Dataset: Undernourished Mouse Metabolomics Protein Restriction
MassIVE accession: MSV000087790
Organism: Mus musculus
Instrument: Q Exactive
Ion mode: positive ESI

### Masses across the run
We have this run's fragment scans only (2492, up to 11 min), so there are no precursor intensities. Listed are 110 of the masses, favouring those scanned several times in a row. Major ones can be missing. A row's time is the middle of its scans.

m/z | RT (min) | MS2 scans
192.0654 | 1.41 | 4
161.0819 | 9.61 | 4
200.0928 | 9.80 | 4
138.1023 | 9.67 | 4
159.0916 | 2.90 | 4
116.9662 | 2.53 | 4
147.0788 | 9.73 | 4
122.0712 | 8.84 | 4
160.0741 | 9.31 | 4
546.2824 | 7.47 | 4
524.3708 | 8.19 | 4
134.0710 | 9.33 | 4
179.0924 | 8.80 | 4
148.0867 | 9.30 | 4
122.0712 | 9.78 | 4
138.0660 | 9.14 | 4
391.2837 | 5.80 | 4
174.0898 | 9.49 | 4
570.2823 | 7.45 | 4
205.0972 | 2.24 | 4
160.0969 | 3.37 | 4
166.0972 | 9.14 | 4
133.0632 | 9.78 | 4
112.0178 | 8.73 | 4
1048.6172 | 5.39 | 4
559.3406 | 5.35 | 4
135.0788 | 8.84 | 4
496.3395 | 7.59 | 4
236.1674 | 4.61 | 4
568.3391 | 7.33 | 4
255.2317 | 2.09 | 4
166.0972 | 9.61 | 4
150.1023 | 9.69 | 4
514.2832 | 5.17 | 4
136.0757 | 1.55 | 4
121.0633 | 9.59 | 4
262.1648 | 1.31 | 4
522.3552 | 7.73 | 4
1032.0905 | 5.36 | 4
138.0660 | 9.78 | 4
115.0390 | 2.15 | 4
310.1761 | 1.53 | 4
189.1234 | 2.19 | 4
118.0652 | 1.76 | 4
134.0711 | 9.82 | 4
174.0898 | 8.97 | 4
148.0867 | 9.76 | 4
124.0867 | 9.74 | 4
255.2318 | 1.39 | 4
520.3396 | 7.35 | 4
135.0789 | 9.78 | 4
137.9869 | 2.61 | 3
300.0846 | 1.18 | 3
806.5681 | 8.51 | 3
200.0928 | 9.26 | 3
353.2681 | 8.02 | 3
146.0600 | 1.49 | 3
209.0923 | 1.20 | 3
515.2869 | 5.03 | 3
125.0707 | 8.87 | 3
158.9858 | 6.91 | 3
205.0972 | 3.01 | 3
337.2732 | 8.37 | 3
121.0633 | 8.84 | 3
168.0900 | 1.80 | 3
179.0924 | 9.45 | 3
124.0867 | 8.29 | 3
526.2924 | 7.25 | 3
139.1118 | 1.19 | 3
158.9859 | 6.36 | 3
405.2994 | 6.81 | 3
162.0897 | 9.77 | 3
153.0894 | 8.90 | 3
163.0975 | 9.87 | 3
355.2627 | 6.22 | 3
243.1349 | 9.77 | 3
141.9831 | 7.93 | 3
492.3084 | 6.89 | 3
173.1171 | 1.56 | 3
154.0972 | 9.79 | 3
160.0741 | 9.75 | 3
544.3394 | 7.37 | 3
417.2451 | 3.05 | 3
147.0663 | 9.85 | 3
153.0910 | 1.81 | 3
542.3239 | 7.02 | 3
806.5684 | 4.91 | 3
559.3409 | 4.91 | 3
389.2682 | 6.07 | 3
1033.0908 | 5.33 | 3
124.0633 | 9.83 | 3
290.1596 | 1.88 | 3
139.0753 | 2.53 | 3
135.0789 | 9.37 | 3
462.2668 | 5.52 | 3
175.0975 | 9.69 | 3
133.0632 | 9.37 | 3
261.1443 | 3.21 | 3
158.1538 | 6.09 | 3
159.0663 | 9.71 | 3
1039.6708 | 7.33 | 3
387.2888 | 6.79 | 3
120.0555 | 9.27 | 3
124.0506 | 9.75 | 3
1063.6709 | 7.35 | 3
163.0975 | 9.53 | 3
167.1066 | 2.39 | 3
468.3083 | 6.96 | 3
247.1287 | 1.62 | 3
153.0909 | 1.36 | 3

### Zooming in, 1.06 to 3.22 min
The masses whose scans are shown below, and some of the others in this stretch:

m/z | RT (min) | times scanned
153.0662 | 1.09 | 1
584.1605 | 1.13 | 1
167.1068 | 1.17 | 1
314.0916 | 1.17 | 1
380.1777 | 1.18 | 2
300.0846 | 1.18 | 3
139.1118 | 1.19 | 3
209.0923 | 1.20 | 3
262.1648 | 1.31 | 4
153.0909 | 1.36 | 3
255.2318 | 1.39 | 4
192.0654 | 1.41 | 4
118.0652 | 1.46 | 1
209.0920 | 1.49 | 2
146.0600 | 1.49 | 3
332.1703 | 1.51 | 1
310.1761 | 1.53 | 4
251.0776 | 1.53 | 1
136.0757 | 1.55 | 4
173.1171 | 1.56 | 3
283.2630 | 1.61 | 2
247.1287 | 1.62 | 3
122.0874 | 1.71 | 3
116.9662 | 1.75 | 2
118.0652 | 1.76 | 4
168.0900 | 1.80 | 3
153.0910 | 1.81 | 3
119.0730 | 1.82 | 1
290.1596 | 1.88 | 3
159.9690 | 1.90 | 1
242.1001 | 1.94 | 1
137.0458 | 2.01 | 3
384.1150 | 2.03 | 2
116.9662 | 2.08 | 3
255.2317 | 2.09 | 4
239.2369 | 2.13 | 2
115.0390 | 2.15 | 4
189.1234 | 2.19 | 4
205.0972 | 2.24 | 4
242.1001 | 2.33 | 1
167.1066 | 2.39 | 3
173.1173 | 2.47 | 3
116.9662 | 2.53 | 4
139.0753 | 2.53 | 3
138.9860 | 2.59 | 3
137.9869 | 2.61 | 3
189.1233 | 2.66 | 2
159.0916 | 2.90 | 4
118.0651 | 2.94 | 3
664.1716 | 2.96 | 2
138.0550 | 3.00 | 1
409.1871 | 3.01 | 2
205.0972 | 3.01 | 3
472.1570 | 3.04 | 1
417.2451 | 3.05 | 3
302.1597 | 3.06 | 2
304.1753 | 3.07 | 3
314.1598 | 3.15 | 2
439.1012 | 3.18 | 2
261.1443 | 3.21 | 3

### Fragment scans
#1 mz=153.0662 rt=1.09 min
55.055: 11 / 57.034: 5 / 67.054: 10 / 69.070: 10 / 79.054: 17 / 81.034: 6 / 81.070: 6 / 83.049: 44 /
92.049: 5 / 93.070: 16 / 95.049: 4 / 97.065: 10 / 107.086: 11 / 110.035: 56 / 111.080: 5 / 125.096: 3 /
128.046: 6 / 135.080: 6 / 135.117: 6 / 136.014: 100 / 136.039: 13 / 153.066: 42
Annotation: C7H9N2O2+; most likely C7H8N2O2 as [M+H]+. No structure assigned.
Peaks:
  153.066 precursor
  136.039 C7H6NO2+
  110.035 C6H6O2+•
  97.065 C6H9O+
  95.049 C6H7O+
  92.049 C6H6N+
  83.049 C5H7O+
  81.070 C6H9+
  81.034 C5H5O+
  79.054 C6H7+
  69.070 C5H9+
  67.054 C5H7+
  57.034 C3H5O+
  55.055 C4H7+

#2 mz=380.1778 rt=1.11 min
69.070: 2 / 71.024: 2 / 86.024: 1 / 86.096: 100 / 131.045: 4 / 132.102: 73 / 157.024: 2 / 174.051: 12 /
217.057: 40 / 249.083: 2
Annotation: Ion formula probably C16H27N3NaO6+. This ion alone may not settle the call.
Peaks:
  217.057 C8H11NO6+•
  174.051 C5H8N3O4+
  132.102 C6H14NO2+
  86.096 C5H12N+

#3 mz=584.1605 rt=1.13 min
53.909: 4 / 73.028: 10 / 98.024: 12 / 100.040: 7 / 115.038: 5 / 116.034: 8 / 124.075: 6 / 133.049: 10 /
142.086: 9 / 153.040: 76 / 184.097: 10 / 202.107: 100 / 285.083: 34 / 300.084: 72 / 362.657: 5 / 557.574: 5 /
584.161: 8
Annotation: Small ions: 142.086 C7H12NO2+, 133.049 C5H9O4+, 124.075 C7H10NO+, 116.034 C4H6NO3+, 100.040 C4H6NO2+, 98.024 C4H4NO2+, 73.028 C3H5O2+.

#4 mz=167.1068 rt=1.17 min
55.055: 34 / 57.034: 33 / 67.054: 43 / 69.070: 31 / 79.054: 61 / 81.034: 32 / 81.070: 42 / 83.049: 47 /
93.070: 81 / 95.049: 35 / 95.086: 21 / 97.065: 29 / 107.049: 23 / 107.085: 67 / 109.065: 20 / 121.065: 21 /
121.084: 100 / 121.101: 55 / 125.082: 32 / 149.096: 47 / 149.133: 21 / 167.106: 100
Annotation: Mass differences fit H2O to 149.096, CH2O2 to 121.101, C2H6O to 121.065, C2H4O2 to 107.085. Small ions: 149.096 C10H13O+, 121.101 C9H13+, 121.065 C8H9O+, 109.065 C7H9O+, 107.085 C8H11+, 107.049 C7H7O+, 97.065 C6H9O+, 95.086 C7H11+, 95.049 C6H7O+, 93.070 C7H9+, 83.049 C5H7O+, 81.070 C6H9+, 81.034 C5H5O+, 79.054 C6H7+, 69.070 C5H9+, 67.054 C5H7+, 57.034 C3H5O+, 55.055 C4H7+.

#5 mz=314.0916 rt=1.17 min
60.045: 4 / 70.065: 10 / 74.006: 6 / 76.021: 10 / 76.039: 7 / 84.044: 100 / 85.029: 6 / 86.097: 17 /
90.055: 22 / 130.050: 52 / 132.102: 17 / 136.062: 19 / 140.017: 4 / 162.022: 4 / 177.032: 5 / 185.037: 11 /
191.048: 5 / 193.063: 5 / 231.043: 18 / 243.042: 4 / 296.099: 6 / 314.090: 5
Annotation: Tentative formulas, best first: C11H16N5O4S+ 0.89. Top candidate: [M+H]+ of C11H15N5O4S. If C11H16N5O4S+: fragment formulas: 243.042 C9H11N2O4S+, 231.043 C8H11N2O4S+, 193.063 C6H13N2O3S+, 191.048 C6H11N2O3S+, 185.037 C7H9N2O2S+, 177.032 C5H9N2O3S+, 162.022 C5H8NO3S+, 140.017 C6H6NOS+, 136.062 C5H6N5+, 130.050 C5H8NO3+, 90.055 C3H8NO2+, 86.097 C5H12N+, 85.029 C4H5O2+, 84.044 C4H6NO+, 76.039 C2H6NO2+, 76.021 C2H6NS+, 74.006 C2H4NS+, 70.065 C4H8N+, 60.045 C2H6NO+.

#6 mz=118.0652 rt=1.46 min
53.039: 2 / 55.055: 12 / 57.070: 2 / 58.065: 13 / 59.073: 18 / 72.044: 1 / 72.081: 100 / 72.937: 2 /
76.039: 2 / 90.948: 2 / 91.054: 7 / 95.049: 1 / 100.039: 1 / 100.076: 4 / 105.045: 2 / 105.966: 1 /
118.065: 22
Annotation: Composition C8H8N+; not identified further.

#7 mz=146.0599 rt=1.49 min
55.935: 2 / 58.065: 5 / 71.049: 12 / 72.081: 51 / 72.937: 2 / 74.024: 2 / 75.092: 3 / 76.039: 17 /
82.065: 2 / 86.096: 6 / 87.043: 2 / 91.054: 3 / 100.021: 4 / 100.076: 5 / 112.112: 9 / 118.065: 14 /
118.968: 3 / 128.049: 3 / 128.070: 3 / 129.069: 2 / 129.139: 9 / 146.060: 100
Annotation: Ion formula probably C9H8NO+. Possibly formed in the source.

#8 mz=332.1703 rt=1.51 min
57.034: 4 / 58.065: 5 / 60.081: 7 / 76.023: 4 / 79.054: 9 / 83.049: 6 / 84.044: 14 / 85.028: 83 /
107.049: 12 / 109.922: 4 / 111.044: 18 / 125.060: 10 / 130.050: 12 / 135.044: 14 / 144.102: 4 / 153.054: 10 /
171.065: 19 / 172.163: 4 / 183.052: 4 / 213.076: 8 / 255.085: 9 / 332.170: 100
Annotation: Probably CAR 8:2;O3, C15H25NO7, as [M+H]+.
Peaks:
  332.170 precursor
  255.085 C12H15O6+
  213.076 C10H13O5+
  171.065 C8H11O4+
  153.054 C8H9O3+
  144.102 C7H14NO2+
  135.044 C8H7O2+
  130.050 C5H8NO3+
  125.060 C7H9O2+
  111.044 C6H7O2+
  107.049 C7H7O+
  85.028 C4H5O2+
  84.044 C4H6NO+
  83.049 C5H7O+
  79.054 C6H7+
  60.081 C3H10N+
  58.065 C3H8N+
  57.034 C3H5O+

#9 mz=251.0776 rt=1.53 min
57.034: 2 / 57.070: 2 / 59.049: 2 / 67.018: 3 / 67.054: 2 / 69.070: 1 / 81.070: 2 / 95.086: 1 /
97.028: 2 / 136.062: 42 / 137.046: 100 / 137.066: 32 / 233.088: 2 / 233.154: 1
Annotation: C10H11N4O4+; most likely C10H10N4O4 as [M+H]+. No structure assigned.
Peaks:
  137.046 C5H5N4O+
Structure candidates, most likely first:
  O=c1[nH]cnc2c1ncn2C1OC(CO)=CC1O as [M+H]+, p=10%
  O=c1[nH]cnc2c1ncn2C1C=C(O)C(CO)O1 as [M+H]+ (in silico), p=5%
  Inosine, O=c1nc[nH]c2c1ncn2C1OC(CO)C(O)C1O as [M+H-H2O]+, p=3%
  not listed, p=82%

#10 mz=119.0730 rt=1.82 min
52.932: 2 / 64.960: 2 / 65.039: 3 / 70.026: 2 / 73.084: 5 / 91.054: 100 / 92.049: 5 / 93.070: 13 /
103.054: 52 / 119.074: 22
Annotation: Small ions: 103.054 C8H7+, 91.054 C7H7+.

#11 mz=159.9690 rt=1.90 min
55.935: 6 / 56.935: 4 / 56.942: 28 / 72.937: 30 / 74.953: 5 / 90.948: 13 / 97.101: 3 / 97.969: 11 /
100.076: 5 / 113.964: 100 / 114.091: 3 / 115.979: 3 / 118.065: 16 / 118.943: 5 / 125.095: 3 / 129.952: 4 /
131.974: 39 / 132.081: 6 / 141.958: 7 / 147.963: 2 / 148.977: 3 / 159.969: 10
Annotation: Likely inorganic or metal-containing ion.

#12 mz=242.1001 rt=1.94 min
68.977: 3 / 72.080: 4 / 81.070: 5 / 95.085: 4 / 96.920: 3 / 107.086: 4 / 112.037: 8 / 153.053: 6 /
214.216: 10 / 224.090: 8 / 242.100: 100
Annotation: Composition C9H17NNaO5+; not identified further.
Peaks:
  242.100 precursor
  224.090 C9H15NNaO4+
  153.053 C6H10NaO3+
  112.037 C3H7NNaO2+
  107.086 C8H11+
  95.085 C7H11+
  81.070 C6H9+
  72.080 C4H10N+

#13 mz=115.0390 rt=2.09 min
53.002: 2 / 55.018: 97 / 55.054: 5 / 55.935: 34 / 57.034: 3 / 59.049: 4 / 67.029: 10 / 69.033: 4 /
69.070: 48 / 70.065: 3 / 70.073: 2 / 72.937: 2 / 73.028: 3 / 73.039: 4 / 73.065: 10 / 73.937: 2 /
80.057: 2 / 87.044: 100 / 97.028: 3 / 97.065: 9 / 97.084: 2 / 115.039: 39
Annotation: C5H7O3+; most likely C5H6O3 as [M+H]+. No structure assigned.
Peaks:
  115.039 precursor
  87.044 C4H7O2+
  69.033 C4H5O+
  55.018 C3H3O+
Structure candidates for C5H6O3 [M+H]+, most likely first:
  CC1=C(O)C(=O)CO1, p=6%
  1,4-dioxepin-6-one, O=C1COC=COC1, p=4%
  methyl 2-oxobut-3-enoate, C=CC(=O)C(=O)OC, p=3%
  not listed, p=87%

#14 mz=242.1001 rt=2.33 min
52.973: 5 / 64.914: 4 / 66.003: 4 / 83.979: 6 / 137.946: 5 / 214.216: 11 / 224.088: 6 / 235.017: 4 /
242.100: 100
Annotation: Composition C9H17NNaO5+; not identified further. This ion alone may not settle the call.

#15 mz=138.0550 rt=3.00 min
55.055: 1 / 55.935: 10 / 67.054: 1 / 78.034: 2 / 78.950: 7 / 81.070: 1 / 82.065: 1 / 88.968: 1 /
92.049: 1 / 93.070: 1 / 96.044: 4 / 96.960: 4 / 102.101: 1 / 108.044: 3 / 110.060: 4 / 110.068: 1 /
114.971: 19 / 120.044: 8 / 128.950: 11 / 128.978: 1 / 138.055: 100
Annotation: Composition C7H8NO2+; not identified further.

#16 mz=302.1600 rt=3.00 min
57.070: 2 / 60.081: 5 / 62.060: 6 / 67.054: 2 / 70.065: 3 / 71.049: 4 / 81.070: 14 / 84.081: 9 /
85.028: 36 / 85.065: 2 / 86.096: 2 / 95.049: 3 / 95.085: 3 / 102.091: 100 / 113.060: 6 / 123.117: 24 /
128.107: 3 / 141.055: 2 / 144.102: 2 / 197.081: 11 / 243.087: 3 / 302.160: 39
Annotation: Tentatively the lipid CAR 7:2;O2 (C14H23NO6, [M+H]+).
Peaks:
  302.160 precursor
  197.081 C10H13O4+
  123.117 C9H15+
  113.060 C6H9O2+
  102.091 C5H12NO+
  85.028 C4H5O2+
  84.081 C5H10N+
  81.070 C6H9+
  62.060 C2H8NO+
  60.081 C3H10N+

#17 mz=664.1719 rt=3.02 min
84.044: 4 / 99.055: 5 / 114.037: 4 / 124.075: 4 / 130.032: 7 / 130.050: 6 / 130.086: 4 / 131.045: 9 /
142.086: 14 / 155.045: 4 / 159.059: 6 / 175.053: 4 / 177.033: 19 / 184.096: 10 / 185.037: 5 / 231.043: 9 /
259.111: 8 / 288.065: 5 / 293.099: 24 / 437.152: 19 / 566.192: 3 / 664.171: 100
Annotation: Small ions: 155.045 C6H7N2O3+, 142.086 C7H12NO2+, 130.086 C6H12NO2+, 130.050 C5H8NO3+, 124.075 C7H10NO+, 99.055 C4H7N2O+, 84.044 C4H6NO+.

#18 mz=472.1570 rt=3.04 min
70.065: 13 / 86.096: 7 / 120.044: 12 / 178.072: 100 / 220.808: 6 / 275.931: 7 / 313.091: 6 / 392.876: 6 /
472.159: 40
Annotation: C20H22N7O7+; most likely C20H21N7O7 as [M+H]+. No structure assigned.
Peaks:
  472.159 precursor
  178.072 C7H8N5O+
  120.044 C7H6NO+
  86.096 C5H12N+
  70.065 C4H8N+
Structure candidates for C20H21N7O7 [M+H]+, most likely first:
  10-Formyldihydrofolate, Nc1nc2c(c(=O)[nH]1)N=C(CN(C=O)c1ccc(C(=O)NC(CCC(=O)O)C(=O)O)cc1)CN2, p=46%
  not listed, p=54%

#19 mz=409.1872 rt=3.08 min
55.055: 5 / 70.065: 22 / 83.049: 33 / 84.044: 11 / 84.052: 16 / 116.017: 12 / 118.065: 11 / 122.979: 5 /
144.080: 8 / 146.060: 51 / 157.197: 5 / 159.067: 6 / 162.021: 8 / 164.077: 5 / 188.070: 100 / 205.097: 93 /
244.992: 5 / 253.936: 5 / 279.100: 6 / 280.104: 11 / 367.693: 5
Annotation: Ion formula probably C22H25N4O4+.
Peaks:
  205.097 C11H13N2O2+
  188.070 C11H10NO2+
  159.067 C8H7N4+
  146.060 C9H8NO+
  144.080 C10H10N+
  118.065 C8H8N+
  84.044 C4H6NO+
  83.049 C5H7O+
  70.065 C4H8N+
  55.055 C4H7+

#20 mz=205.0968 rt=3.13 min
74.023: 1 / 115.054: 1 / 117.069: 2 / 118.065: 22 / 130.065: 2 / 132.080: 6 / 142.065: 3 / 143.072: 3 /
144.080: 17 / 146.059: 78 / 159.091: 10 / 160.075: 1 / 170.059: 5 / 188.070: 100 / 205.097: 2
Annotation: [M+H]+ of Tryptophan (C11H12N2O2); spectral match. NC(Cc1c[nH]c2ccccc12)C(=O)O Ambiguous: O=C(O)CNCc1c[nH]c2ccccc12 fits too.
Peaks:
  205.097 precursor
  188.070 C11H10NO2+
  170.059 C11H8NO+
  160.075 C10H10NO+
  159.091 C10H11N2+
  146.059 C9H8NO+
  144.080 C10H10N+
  142.065 C10H8N+
  132.080 C9H10N+
  130.065 C9H8N+
  118.065 C8H8N+
  117.069 C9H9+
  115.054 C9H7+
  74.023 C2H4NO2+

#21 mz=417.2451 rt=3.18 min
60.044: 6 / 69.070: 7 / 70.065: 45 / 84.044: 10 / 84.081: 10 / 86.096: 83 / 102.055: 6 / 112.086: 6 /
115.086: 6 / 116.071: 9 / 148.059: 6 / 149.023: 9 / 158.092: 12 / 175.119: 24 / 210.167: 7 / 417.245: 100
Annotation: C17H33N6O6+; most likely C17H32N6O6 as [M+H]+. No structure assigned.
Peaks:
  417.245 precursor
  175.119 C6H15N4O2+
  158.092 C6H12N3O2+
  149.023 C8H5O3+
  148.059 C5H10NO4+
  116.071 C5H10NO2+
  115.086 C5H11N2O+
  112.086 C5H10N3+
  102.055 C4H8NO2+
  86.096 C5H12N+
  84.081 C5H10N+
  84.044 C4H6NO+
  70.065 C4H8N+
  69.070 C5H9+
  60.044 C2H6NO+

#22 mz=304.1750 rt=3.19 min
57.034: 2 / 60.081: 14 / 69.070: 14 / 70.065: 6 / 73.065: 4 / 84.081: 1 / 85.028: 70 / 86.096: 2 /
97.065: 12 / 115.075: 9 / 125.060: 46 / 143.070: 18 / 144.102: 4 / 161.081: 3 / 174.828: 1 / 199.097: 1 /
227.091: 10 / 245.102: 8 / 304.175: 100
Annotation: acylcarnitine; CAR 7:1;O2; C14H25NO6; [M+H]+.
Peaks:
  304.175 precursor
  245.102 C11H17O6+
  227.091 C11H15O5+
  161.081 C7H13O4+
  144.102 C7H14NO2+
  143.070 C7H11O3+
  125.060 C7H9O2+
  115.075 C6H11O2+
  97.065 C6H9O+
  85.028 C4H5O2+
  73.065 C4H9O+
  70.065 C4H8N+
  69.070 C5H9+
  60.081 C3H10N+

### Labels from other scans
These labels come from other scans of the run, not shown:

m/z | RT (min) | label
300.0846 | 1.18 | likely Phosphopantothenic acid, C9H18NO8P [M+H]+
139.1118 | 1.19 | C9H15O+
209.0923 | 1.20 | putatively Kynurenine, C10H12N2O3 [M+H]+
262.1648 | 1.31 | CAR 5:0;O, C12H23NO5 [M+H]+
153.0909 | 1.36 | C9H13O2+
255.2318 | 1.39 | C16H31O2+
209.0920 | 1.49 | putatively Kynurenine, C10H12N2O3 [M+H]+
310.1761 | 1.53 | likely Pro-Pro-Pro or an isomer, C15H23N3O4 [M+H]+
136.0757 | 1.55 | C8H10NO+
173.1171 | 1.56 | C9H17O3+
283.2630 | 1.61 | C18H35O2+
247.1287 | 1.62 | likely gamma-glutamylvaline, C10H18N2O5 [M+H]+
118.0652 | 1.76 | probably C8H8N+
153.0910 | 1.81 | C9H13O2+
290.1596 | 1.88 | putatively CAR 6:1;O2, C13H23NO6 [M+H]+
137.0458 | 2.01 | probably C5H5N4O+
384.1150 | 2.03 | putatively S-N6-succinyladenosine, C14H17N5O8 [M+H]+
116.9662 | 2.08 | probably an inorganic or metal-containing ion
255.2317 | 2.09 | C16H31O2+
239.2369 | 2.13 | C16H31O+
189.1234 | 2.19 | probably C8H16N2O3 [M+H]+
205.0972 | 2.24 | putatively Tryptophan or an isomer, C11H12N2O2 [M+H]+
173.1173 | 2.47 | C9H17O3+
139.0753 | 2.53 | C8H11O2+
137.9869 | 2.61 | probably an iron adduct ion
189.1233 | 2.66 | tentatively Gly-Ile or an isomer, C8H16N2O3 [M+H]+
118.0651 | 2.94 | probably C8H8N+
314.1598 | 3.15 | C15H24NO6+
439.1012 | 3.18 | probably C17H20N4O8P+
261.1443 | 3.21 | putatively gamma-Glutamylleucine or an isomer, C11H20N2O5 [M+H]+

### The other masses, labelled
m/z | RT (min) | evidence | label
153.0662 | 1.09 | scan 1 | probably C7H8N2O2 [M+H]+
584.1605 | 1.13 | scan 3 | unassigned
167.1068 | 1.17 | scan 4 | unassigned
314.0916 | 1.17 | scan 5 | unassigned
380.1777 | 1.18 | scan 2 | tentatively C16H27N3NaO6+
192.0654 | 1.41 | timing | probably [M+H-NH3]+ of the molecule that gives 209.0920 (putatively Kynurenine)
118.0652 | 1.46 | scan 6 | probably C8H8N+
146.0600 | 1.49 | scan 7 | tentatively C9H8NO+
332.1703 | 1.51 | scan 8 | likely CAR 8:2;O3, C15H25NO7 [M+H]+
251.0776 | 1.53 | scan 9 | probably C10H10N4O4 [M+H]+
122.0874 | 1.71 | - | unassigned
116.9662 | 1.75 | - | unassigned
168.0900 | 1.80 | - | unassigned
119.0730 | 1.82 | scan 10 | unassigned
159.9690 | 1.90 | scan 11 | probably an inorganic or metal-containing ion
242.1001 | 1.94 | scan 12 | C9H17NNaO5+
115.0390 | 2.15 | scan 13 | probably C5H6O3 [M+H]+
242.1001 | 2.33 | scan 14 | probably C9H17NNaO5+
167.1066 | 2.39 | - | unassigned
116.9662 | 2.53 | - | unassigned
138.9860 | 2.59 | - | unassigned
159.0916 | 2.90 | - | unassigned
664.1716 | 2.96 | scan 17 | unassigned
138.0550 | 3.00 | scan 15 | probably C7H8NO2+
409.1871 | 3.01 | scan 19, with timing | probably [2M+H]+ of the molecule that gives 205.0972 (putatively Tryptophan or an isomer)
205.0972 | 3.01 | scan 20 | putatively Tryptophan or an isomer, C11H12N2O2 [M+H]+
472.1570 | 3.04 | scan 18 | probably C20H21N7O7 [M+H]+
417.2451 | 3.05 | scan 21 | probably C17H32N6O6 [M+H]+
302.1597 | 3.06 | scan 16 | tentatively CAR 7:2;O2, C14H23NO6 [M+H]+
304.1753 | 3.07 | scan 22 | CAR 7:1;O2, C14H25NO6 [M+H]+

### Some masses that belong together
- At 1.49 min, 2 masses probably come from one molecule, putatively Kynurenine (C10H12N2O3): 209.0920 [M+H]+ and 192.0654 [M+H-NH3]+.
- At 3.01 min, 2 masses probably come from one molecule, putatively Tryptophan or an isomer (C11H12N2O2): 205.0972 [M+H]+ and 409.1871 [2M+H]+.